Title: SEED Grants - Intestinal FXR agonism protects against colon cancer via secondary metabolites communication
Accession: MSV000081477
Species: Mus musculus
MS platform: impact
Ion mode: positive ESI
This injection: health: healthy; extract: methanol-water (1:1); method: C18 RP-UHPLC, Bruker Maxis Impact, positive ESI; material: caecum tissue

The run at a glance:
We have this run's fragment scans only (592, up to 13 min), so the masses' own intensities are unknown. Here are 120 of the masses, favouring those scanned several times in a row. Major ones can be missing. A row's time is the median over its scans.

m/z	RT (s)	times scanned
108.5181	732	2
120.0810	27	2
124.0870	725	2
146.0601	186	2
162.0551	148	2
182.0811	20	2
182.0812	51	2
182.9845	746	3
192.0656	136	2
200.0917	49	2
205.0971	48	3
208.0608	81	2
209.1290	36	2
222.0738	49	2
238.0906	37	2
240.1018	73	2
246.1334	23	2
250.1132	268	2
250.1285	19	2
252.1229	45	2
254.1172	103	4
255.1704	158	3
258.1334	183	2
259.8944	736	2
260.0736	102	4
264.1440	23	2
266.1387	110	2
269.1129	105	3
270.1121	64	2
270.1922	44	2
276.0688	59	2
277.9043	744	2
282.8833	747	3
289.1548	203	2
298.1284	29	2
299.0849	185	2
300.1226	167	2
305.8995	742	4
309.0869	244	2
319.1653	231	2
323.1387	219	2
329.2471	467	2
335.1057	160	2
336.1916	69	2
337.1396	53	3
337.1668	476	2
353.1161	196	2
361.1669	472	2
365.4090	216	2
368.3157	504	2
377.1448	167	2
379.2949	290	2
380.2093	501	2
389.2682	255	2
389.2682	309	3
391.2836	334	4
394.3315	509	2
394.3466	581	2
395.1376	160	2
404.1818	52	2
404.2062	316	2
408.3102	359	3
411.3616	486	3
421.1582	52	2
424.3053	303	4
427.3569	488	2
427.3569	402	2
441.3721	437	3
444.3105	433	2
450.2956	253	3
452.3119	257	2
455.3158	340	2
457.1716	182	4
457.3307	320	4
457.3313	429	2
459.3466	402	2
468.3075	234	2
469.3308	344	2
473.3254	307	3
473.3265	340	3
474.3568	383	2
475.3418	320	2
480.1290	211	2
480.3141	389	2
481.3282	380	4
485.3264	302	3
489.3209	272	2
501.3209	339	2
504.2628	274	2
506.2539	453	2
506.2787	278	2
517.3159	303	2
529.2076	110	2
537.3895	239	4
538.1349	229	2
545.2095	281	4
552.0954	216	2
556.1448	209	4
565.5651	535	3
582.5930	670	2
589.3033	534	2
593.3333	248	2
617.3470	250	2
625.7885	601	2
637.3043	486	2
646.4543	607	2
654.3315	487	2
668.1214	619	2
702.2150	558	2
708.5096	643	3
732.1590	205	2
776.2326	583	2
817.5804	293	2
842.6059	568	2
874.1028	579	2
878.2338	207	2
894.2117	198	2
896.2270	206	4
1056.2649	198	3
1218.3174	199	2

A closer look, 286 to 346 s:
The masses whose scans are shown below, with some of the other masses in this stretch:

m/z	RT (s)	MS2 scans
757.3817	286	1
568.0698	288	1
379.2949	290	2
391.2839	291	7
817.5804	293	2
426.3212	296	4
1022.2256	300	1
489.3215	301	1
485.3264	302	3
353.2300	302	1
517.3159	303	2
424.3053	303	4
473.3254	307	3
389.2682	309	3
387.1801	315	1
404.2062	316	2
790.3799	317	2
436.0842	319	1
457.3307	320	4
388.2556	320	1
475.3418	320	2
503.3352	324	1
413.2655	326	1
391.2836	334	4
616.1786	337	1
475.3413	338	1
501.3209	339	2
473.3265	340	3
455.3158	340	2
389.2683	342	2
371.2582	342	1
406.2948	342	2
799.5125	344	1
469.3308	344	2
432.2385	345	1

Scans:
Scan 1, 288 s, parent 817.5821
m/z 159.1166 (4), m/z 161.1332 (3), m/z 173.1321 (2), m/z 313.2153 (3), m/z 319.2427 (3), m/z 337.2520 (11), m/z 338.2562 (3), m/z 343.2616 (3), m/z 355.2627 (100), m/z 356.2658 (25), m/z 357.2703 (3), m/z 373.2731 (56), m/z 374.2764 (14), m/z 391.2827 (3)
Ion formula C48H81O10+; adduct and structure open. Confidence 1.00. Likely class: Steroids and steroid derivatives.
Annotated peaks: 159.1166 C12H15+; 337.2520 C24H33O+; 355.2627 C24H35O2+; 373.2731 C24H37O3+

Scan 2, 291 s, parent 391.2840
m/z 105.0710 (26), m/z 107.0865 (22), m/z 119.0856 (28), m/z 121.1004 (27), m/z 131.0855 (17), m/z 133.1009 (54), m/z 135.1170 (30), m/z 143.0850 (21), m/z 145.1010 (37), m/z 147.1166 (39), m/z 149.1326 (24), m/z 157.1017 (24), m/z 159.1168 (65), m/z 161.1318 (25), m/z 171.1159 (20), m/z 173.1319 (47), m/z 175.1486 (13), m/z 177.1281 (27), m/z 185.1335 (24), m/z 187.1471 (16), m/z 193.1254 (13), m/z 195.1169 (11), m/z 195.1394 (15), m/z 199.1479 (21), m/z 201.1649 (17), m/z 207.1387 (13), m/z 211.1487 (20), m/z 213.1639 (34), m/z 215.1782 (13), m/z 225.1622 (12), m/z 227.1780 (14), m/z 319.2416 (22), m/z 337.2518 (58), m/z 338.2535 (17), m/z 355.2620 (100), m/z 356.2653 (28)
Ion C24H39O4+, likely [M+H]+ of C24H38O4; structure open. Confidence 0.80.
Ranked candidates: CC(CCC(=O)O)C1CCC2C3CC(=O)C4CC(O)CCC4(C)C3CCC12C as [M+H]+ (0.16); 3beta,7beta-Dihydroxychol-5-en-24-oic Acid, CC(CCC(=O)O)C1CCC2C3C(O)C=C4CC(O)CCC4(C)C3CCC12C as [M+H]+ (0.06); Muricholic acid, CC(CCC(=O)O)C1CCC2C3C(O)C(O)C4CC(O)CCC4(C)C3CCC12C as [M+H-H2O]+ (0.04); 12alpha-hydroxy-3-oxo-5beta-cholan-24-oate, CC(CCC(=O)O)C1CCC2C3CCC4CC(=O)CCC4(C)C3CC(O)C12C as [M+H]+ (0.04); not listed (0.70)
Annotated peaks: 107.0865 C8H11+; 119.0856 C9H11+; 121.1004 C9H13+; 131.0855 C10H11+; 133.1009 C10H13+; 135.1170 C10H15+; 143.0850 C11H11+; 145.1010 C11H13+; 147.1166 C11H15+; 149.1326 C11H17+; 157.1017 C12H13+; 159.1168 C12H15+; 161.1318 C12H17+; 171.1159 C13H15+; 173.1319 C13H17+; 175.1486 C13H19+; 177.1281 C12H17O+; 185.1335 C14H17+; 195.1169 C15H15+; 199.1479 C15H19+; 207.1387 C13H19O2+; 211.1487 C16H19+; 213.1639 C16H21+; 319.2416 C24H31+; 337.2518 C24H33O+ (loss of 3 H2O); 355.2620 C24H35O2+ (loss of 2 H2O)

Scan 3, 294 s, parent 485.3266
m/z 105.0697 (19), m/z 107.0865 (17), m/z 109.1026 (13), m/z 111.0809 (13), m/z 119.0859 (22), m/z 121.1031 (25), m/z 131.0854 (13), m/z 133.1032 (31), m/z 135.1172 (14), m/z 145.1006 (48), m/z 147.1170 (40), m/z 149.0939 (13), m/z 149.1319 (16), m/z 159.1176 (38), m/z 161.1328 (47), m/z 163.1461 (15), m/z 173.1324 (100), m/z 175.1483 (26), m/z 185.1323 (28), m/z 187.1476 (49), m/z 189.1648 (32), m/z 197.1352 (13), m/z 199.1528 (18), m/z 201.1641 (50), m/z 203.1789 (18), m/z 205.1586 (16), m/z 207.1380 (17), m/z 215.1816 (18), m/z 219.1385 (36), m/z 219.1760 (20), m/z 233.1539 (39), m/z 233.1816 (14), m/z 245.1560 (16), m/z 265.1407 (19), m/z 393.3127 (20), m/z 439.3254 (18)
Ion C30H45O5+, likely [M+H]+ of C30H44O5; structure open. Confidence 0.80.
Annotated peaks: 105.0697 C8H9+; 107.0865 C8H11+; 111.0809 C7H11O+; 119.0859 C9H11+; 131.0854 C10H11+; 135.1172 C10H15+; 145.1006 C11H13+; 147.1170 C11H15+; 149.1319 C11H17+; 159.1176 C12H15+; 161.1328 C12H17+; 173.1324 C13H17+; 175.1483 C13H19+; 185.1323 C14H17+; 187.1476 C14H19+; 189.1648 C14H21+; 201.1641 C15H21+; 203.1789 C15H23+; 205.1586 C14H21O+; 207.1380 C13H19O2+; 219.1385 C14H19O2+; 233.1539 C15H21O2+

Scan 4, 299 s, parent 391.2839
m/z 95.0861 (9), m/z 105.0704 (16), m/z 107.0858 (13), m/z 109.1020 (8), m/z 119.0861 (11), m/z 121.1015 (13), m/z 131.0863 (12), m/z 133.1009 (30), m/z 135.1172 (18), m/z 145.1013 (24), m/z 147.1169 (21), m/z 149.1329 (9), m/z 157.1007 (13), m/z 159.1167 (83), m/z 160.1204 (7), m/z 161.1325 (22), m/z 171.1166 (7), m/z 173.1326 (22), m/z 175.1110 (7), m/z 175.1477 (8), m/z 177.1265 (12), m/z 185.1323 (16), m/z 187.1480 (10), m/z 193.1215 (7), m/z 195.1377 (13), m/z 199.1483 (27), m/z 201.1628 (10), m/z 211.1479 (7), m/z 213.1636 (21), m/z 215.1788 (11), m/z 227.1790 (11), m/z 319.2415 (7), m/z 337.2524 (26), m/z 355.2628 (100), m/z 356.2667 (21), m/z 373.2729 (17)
Ion formula C24H39O4+; adduct and structure open. Confidence 1.00. Likely class: Steroids and steroid derivatives.
Annotated peaks: 95.0861 C7H11+; 105.0704 C8H9+; 107.0858 C8H11+; 109.1020 C8H13+; 119.0861 C9H11+; 121.1015 C9H13+; 131.0863 C10H11+; 133.1009 C10H13+; 135.1172 C10H15+; 145.1013 C11H13+; 147.1169 C11H15+; 149.1329 C11H17+; 157.1007 C12H13+; 159.1167 C12H15+; 161.1325 C12H17+; 171.1166 C13H15+; 173.1326 C13H17+; 175.1110 C12H15O+; 175.1477 C13H19+; 177.1265 C12H17O+; 185.1323 C14H17+; 187.1480 C14H19+; 193.1215 C12H17O2+; 195.1377 C12H19O2+; 199.1483 C15H19+; 211.1479 C16H19+; 213.1636 C16H21+; 215.1788 C16H23+; 227.1790 C17H23+; 319.2415 C24H31+; 337.2524 C24H33O+ (loss of 3 H2O); 355.2628 C24H35O2+ (loss of 2 H2O); 373.2729 C24H37O3+ (loss of H2O)

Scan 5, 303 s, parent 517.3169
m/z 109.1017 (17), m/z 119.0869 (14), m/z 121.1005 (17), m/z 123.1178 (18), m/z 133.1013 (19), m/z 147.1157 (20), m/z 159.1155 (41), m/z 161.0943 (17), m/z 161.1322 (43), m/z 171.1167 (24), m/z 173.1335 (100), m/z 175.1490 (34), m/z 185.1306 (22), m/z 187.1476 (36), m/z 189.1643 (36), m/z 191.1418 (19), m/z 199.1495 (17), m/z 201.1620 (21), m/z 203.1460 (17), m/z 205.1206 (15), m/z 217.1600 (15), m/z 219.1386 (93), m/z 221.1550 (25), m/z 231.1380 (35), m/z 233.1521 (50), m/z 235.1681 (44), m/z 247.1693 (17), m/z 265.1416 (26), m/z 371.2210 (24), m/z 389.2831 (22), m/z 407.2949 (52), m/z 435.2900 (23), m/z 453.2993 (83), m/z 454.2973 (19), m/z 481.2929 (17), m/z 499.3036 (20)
Ion C30H45O7+, likely [M+H]+ of C30H44O7; structure open. Confidence 0.96.
Annotated peaks: 109.1017 C8H13+; 121.1005 C9H13+; 123.1178 C9H15+; 133.1013 C10H13+; 161.1322 C12H17+; 171.1167 C13H15+; 173.1335 C13H17+; 175.1490 C13H19+; 187.1476 C14H19+; 189.1643 C14H21+; 219.1386 C14H19O2+; 231.1380 C15H19O2+; 247.1693 C16H23O2+; 371.2210 C23H31O4+; 389.2831 C28H37O+; 407.2949 C28H39O2+; 435.2900 C29H39O3+; 453.2993 C29H41O4+ (loss of CH2O2 + H2O); 499.3036 C30H43O6+ (loss of H2O)

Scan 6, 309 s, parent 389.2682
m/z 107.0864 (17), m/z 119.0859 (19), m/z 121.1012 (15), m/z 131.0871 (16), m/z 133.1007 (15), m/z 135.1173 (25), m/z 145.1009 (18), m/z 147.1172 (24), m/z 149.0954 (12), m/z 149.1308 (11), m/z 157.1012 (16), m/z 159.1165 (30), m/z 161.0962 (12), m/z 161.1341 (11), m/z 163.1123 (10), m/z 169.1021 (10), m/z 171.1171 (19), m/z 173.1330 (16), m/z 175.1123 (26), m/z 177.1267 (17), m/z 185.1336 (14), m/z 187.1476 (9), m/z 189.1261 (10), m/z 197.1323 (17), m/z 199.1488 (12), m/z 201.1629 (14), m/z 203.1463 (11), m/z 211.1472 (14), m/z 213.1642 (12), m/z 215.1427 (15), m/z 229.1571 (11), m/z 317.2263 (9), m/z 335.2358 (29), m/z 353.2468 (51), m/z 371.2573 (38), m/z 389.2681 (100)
Ion formula C24H37O4+; adduct and structure open. Confidence 1.00.
Annotated peaks: 107.0864 C8H11+; 119.0859 C9H11+; 121.1012 C9H13+; 133.1007 C10H13+; 135.1173 C10H15+; 145.1009 C11H13+; 147.1172 C11H15+; 149.0954 C10H13O+; 157.1012 C12H13+; 159.1165 C12H15+; 161.0962 C11H13O+; 163.1123 C11H15O+; 169.1021 C13H13+; 171.1171 C13H15+; 173.1330 C13H17+; 175.1123 C12H15O+; 177.1267 C12H17O+; 187.1476 C14H19+; 197.1323 C15H17+; 199.1488 C15H19+; 201.1629 C15H21+; 211.1472 C16H19+; 213.1642 C16H21+; 215.1427 C15H19O+; 317.2263 C24H29+; 335.2358 C24H31O+ (loss of 3 H2O); 353.2468 C24H33O2+ (loss of 2 H2O); 371.2573 C24H35O3+ (loss of H2O); 389.2681 C24H37O4+ precursor

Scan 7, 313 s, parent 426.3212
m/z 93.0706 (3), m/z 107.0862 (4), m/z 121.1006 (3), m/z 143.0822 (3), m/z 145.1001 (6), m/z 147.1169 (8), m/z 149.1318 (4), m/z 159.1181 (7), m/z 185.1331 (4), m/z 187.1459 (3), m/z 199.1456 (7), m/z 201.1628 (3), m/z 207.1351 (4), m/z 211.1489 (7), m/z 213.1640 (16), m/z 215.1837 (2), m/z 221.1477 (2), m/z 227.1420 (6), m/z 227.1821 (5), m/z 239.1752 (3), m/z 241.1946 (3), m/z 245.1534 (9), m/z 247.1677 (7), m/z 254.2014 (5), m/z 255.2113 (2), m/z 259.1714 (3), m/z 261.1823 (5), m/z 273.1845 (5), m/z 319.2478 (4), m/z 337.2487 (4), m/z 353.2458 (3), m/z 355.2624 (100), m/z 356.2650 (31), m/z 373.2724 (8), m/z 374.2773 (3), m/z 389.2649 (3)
[M+NH4]+ of C24H40O5; a weak lead is cholic acid, CC(CCC(=O)O)C1CCC2C3C(O)CC4CC(O)CCC4(C)C3CC(O)C12C or something close to it. A better scan would help confirm this. Confidence 0.65.
Ranked candidates for C24H40O5 [M+NH4]+: Muricholic acid, CC(CCC(=O)O)C1CCC2C3C(O)C(O)C4CC(O)CCC4(C)C3CCC12C (0.09); cholic acid, CC(CCC(=O)O)C1CCC2C3C(O)CC4CC(O)CCC4(C)C3CC(O)C12C (0.09); CC(C(=O)O)C(C)C1CCC2C3C(O)CC4CC(O)CCC4(C)C3CC(O)C12C (0.03); not listed (0.79)
Annotated peaks: 147.1169 C11H15+; 211.1489 C16H19+; 213.1640 C16H21+; 355.2624 C24H35O2+; 373.2724 C24H37O3+ (loss of 2 H2O + NH3)

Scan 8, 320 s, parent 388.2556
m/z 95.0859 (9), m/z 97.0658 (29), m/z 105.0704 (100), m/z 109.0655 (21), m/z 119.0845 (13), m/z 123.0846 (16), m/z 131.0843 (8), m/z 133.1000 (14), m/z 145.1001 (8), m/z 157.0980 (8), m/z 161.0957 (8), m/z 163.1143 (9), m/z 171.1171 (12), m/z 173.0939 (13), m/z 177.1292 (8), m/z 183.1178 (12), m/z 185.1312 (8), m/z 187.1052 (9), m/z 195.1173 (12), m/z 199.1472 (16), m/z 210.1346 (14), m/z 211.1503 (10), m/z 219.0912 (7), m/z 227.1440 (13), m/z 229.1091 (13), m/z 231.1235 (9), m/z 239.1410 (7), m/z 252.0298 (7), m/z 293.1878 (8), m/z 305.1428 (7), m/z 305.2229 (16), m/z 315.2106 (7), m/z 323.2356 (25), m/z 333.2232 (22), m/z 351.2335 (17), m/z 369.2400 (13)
Fragments with one fitting formula: 171.1171 C13H15+, 105.0704 C8H9+, 95.0859 C7H11+.

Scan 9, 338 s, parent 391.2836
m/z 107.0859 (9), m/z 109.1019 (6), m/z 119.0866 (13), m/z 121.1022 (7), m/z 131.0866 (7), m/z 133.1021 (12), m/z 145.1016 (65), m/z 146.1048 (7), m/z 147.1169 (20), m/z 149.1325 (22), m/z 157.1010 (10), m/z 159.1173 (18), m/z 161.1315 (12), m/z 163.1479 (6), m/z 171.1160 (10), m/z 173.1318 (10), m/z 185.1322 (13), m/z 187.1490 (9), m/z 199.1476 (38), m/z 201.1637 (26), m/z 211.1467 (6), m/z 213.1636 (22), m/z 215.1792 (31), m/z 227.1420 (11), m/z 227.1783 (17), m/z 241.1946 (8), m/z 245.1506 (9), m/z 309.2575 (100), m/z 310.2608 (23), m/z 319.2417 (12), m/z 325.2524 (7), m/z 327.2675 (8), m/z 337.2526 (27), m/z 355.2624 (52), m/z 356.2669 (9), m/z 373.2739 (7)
12-Ketolithocholic acid, C24H38O4, [M+H]+, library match (level 2). SMILES CC(CCC(=O)O)C1CCC2C3CCC4CC(O)CCC4(C)C3CC(=O)C12C.
Annotated peaks: 107.0859 C8H11+; 109.1019 C8H13+; 133.1021 C10H13+; 145.1016 C11H13+; 147.1169 C11H15+; 149.1325 C11H17+; 157.1010 C12H13+; 159.1173 C12H15+; 163.1479 C12H19+; 171.1160 C13H15+; 173.1318 C13H17+; 185.1322 C14H17+; 187.1490 C14H19+; 199.1476 C15H19+; 201.1637 C15H21+; 213.1636 C16H21+; 215.1792 C16H23+; 241.1946 C18H25+; 309.2575 C23H33+; 319.2417 C24H31+; 327.2675 C23H35O+ (loss of CH2O2 + H2O); 337.2526 C24H33O+ (loss of 3 H2O); 355.2624 C24H35O2+ (loss of 2 H2O); 373.2739 C24H37O3+ (loss of H2O)

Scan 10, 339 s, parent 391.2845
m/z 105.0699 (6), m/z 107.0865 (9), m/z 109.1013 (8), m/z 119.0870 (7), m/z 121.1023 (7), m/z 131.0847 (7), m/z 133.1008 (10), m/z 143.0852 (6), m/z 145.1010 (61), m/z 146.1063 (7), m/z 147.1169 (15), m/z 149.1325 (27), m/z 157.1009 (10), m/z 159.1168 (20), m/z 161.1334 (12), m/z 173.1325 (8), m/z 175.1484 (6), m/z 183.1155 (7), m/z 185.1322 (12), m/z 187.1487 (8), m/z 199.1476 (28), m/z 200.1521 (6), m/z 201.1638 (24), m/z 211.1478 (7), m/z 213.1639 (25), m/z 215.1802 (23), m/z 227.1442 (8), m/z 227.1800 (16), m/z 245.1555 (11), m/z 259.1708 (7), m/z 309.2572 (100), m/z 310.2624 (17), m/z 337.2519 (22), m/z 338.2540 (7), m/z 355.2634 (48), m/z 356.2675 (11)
Putatively 12-Ketolithocholic acid (C24H38O4, [M+H]+): CC(CCC(=O)O)C1CCC2C3CCC4CC(O)CCC4(C)C3CC(=O)C12C.
Annotated peaks: 105.0699 C8H9+; 107.0865 C8H11+; 109.1013 C8H13+; 131.0847 C10H11+; 133.1008 C10H13+; 145.1010 C11H13+; 147.1169 C11H15+; 149.1325 C11H17+; 157.1009 C12H13+; 159.1168 C12H15+; 161.1334 C12H17+; 173.1325 C13H17+; 175.1484 C13H19+; 185.1322 C14H17+; 187.1487 C14H19+; 199.1476 C15H19+; 201.1638 C15H21+; 213.1639 C16H21+; 215.1802 C16H23+; 227.1800 C17H23+; 309.2572 C23H33+; 337.2519 C24H33O+ (loss of 3 H2O); 355.2634 C24H35O2+ (loss of 2 H2O)

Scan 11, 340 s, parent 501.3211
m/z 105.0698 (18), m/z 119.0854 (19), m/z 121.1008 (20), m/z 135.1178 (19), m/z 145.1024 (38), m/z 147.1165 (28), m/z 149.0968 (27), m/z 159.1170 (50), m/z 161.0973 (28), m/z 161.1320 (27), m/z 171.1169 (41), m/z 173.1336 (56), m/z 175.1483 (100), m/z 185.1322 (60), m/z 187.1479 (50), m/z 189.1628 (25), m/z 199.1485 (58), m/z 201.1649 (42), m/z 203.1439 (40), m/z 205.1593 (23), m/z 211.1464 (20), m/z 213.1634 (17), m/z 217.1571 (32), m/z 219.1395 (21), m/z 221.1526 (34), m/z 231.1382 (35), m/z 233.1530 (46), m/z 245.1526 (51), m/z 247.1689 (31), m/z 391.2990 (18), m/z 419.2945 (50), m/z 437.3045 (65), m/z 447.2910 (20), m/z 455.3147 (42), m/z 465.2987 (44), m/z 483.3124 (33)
Ion formula C30H45O6+; adduct and structure open. Confidence 1.00. Likely class: Prenol lipids.
Annotated peaks: 105.0698 C8H9+; 119.0854 C9H11+; 121.1008 C9H13+; 135.1178 C10H15+; 147.1165 C11H15+; 149.0968 C10H13O+; 159.1170 C12H15+; 161.1320 C12H17+; 171.1169 C13H15+; 175.1483 C13H19+; 185.1322 C14H17+; 187.1479 C14H19+; 189.1628 C14H21+; 199.1485 C15H19+; 203.1439 C14H19O+; 205.1593 C14H21O+; 213.1634 C16H21+; 231.1382 C15H19O2+; 233.1530 C15H21O2+; 247.1689 C16H23O2+; 391.2990 C28H39O+; 419.2945 C29H39O2+; 437.3045 C29H41O3+ (loss of CH2O2 + H2O); 447.2910 C30H39O3+ (loss of 3 H2O); 455.3147 C29H43O4+ (loss of CH2O2); 465.2987 C30H41O4+ (loss of 2 H2O); 483.3124 C30H43O5+ (loss of H2O)

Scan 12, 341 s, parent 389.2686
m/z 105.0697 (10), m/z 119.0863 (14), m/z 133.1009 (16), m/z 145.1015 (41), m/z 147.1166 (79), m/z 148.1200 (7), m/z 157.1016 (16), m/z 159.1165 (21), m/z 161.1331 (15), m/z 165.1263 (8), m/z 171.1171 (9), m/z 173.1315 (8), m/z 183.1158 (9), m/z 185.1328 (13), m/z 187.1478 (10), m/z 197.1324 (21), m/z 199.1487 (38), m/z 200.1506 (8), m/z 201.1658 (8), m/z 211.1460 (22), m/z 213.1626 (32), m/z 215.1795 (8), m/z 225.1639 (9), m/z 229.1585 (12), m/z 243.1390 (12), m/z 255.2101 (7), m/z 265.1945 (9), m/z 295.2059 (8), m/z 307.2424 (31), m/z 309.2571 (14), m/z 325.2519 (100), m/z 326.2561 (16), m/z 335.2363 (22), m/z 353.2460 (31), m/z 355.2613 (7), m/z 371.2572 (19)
Ion formula C24H37O4+; adduct and structure open. Confidence 1.00.
Annotated peaks: 105.0697 C8H9+; 119.0863 C9H11+; 133.1009 C10H13+; 145.1015 C11H13+; 147.1166 C11H15+; 157.1016 C12H13+; 159.1165 C12H15+; 161.1331 C12H17+; 171.1171 C13H15+; 185.1328 C14H17+; 187.1478 C14H19+; 197.1324 C15H17+; 199.1487 C15H19+; 215.1795 C16H23+; 225.1639 C17H21+; 229.1585 C16H21O+; 255.2101 C19H27+; 295.2059 C21H27O+; 307.2424 C23H31+; 309.2571 C23H33+ (loss of CH4O4); 325.2519 C23H33O+ (loss of CH2O2 + H2O); 335.2363 C24H31O+ (loss of 3 H2O); 371.2572 C24H35O3+ (loss of H2O)

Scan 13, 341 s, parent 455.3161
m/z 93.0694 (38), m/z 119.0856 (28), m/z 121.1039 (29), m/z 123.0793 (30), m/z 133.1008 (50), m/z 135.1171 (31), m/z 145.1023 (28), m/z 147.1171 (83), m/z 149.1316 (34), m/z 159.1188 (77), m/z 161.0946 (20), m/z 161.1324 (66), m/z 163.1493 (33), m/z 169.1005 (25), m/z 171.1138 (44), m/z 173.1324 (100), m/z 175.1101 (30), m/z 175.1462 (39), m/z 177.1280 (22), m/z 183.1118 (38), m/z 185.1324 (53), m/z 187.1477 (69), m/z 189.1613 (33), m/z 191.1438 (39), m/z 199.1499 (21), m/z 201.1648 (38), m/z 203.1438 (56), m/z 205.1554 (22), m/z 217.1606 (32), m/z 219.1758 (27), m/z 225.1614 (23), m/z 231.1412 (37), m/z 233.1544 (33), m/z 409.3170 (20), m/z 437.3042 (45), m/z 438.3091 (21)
Ion formula C29H43O4+; adduct and structure open. Confidence 0.99.
Annotated peaks: 93.0694 C7H9+; 119.0856 C9H11+; 133.1008 C10H13+; 135.1171 C10H15+; 147.1171 C11H15+; 149.1316 C11H17+; 161.1324 C12H17+; 169.1005 C13H13+; 173.1324 C13H17+; 177.1280 C12H17O+; 185.1324 C14H17+; 187.1477 C14H19+; 191.1438 C13H19O+; 203.1438 C14H19O+; 233.1544 C15H21O2+; 437.3042 C29H41O3+ (loss of H2O)

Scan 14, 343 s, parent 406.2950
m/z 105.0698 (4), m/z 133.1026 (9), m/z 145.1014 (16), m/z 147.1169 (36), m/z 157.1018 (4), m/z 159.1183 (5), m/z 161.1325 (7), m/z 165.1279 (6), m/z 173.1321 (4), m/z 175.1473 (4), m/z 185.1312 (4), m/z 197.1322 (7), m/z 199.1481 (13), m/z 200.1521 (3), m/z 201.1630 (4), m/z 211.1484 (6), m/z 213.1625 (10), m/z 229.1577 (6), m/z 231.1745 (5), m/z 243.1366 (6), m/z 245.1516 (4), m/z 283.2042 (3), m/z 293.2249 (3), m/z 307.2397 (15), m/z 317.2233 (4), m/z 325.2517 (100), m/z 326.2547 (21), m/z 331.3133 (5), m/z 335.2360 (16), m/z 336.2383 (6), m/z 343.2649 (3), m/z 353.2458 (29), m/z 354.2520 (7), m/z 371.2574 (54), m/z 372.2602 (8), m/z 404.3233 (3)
Ion C24H40NO4+, likely [M+NH4]+ of C24H36O4; structure open. Confidence 0.95.
Ranked candidates for C24H36O4 [M+NH4]+: 3,12-Diketocholanic acid, CC(CCC(=O)O)C1CCC2C3CCC4CC(=O)CCC4(C)C3CC(=O)C12C (0.45); 3,7-Diketocholanic acid, CC(CCC(=O)O)C1CCC2C3C(=O)CC4CC(=O)CCC4(C)C3CCC12C (0.07); not listed (0.48)
Annotated peaks: 105.0698 C8H9+; 145.1014 C11H13+; 147.1169 C11H15+; 161.1325 C12H17+; 165.1279 C11H17O+; 197.1322 C15H17+; 199.1481 C15H19+; 211.1484 C16H19+; 231.1745 C16H23O+; 325.2517 C23H33O+; 335.2360 C24H31O+; 371.2574 C24H35O3+ (loss of H2O + NH3)

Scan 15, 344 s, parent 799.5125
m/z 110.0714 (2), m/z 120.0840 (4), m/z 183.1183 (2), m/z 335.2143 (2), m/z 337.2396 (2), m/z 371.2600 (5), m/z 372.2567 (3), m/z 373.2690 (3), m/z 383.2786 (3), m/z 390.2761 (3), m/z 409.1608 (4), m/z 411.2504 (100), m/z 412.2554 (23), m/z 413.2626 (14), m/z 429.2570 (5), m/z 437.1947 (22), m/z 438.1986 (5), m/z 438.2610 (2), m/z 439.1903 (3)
Elutes with scan 14, and the two masses fit one molecule, C24H36O4, as [M+NH4]+ there and [2M+Na]+ here. The ion is then C48H72NaO8+.
Annotated peaks: 409.1608 C22H26NaO6+; 411.2504 C24H36NaO4+

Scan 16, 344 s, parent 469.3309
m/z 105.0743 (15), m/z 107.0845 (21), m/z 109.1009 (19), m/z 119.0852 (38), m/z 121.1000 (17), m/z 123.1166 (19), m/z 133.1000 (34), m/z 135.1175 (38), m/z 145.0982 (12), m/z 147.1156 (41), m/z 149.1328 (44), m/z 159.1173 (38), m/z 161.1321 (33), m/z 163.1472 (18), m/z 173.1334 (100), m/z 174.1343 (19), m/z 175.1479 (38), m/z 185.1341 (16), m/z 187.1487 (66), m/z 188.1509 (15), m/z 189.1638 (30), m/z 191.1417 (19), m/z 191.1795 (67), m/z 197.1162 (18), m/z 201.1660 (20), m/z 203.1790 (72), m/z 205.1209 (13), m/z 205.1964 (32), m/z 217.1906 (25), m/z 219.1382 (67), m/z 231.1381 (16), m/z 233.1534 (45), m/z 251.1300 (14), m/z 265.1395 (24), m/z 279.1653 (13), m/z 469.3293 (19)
Ion formula C30H45O4+; adduct and structure open. Confidence 1.00. Likely class: Prenol lipids.
Annotated peaks: 109.1009 C8H13+; 119.0852 C9H11+; 123.1166 C9H15+; 135.1175 C10H15+; 149.1328 C11H17+; 159.1173 C12H15+; 161.1321 C12H17+; 163.1472 C12H19+; 173.1334 C13H17+; 175.1479 C13H19+; 187.1487 C14H19+; 189.1638 C14H21+; 191.1795 C14H23+; 203.1790 C15H23+; 219.1382 C14H19O2+; 231.1381 C15H19O2+; 233.1534 C15H21O2+; 469.3293 C30H45O4+ precursor

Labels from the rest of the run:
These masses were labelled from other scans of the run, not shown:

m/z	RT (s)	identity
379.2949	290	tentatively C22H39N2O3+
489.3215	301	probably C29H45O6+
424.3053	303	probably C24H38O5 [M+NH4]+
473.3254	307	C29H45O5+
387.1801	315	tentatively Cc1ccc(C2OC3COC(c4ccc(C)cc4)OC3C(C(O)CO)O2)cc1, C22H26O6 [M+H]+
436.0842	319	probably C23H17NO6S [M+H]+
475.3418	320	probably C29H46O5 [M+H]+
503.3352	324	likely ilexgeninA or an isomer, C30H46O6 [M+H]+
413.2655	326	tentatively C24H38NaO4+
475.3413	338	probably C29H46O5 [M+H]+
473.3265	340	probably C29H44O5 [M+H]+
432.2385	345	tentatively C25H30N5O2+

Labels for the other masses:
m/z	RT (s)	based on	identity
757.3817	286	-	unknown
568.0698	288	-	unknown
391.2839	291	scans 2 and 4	probably C24H38O4 [M+H]+
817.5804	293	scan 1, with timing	probably [2M+H]+ of the molecule that gives 426.3212 (tentatively cholic acid or an isomer)
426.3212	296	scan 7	tentatively cholic acid or an isomer, C24H40O5 [M+NH4]+
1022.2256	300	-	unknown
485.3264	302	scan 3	probably C30H44O5 [M+H]+
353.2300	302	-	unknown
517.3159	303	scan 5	probably C30H44O7 [M+H]+
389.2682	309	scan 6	C24H37O4+
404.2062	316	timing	probably [M+NH4]+ of the molecule that gives 387.1801 (C22H26O6)
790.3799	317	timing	probably [2M+NH4]+ of the molecule that gives 387.1801 (C22H26O6)
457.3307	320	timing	probably [M+H-H2O]+ of the molecule that gives 475.3418 (C29H46O5)
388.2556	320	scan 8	unknown
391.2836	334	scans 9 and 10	putatively 12-Ketolithocholic acid, C24H38O4 [M+H]+
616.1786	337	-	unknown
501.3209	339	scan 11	C30H45O6+
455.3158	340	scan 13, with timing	probably [M+H-H2O]+ of the molecule that gives 473.3265 (C29H44O5)
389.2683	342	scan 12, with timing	probably [M+H]+ of the molecule that gives 406.2948 (C24H36O4)
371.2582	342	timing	probably [M+H-H2O]+ of the molecule that gives 406.2948 (C24H36O4)
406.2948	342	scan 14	probably C24H36O4 [M+NH4]+
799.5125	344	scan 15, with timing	probably [2M+Na]+ of the molecule that gives 406.2948 (C24H36O4)
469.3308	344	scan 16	C30H45O4+

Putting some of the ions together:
- At 296 s, 2 masses probably come from one molecule, tentatively cholic acid or an isomer (C24H40O5): 426.3212 [M+NH4]+ and 817.5804 [2M+H]+.
- At 315 s, 3 masses probably come from one molecule, tentatively Cc1ccc(C2OC3COC(c4ccc(C)cc4)OC3C(C(O)CO)O2)cc1 (C22H26O6): 387.1801 [M+H]+, 404.2062 [M+NH4]+ and 790.3799 [2M+NH4]+.
- At 320 s, 2 masses probably come from one molecule, C29H46O5: 475.3418 [M+H]+ and 457.3307 [M+H-H2O]+.
- At 340 s, 2 masses probably come from one molecule, C29H44O5: 473.3265 [M+H]+ and 455.3158 [M+H-H2O]+.
- At 342 s, 4 masses probably come from one molecule, C24H36O4: 406.2948 [M+NH4]+, 389.2683 [M+H]+, 371.2582 [M+H-H2O]+ and 799.5125 [2M+Na]+.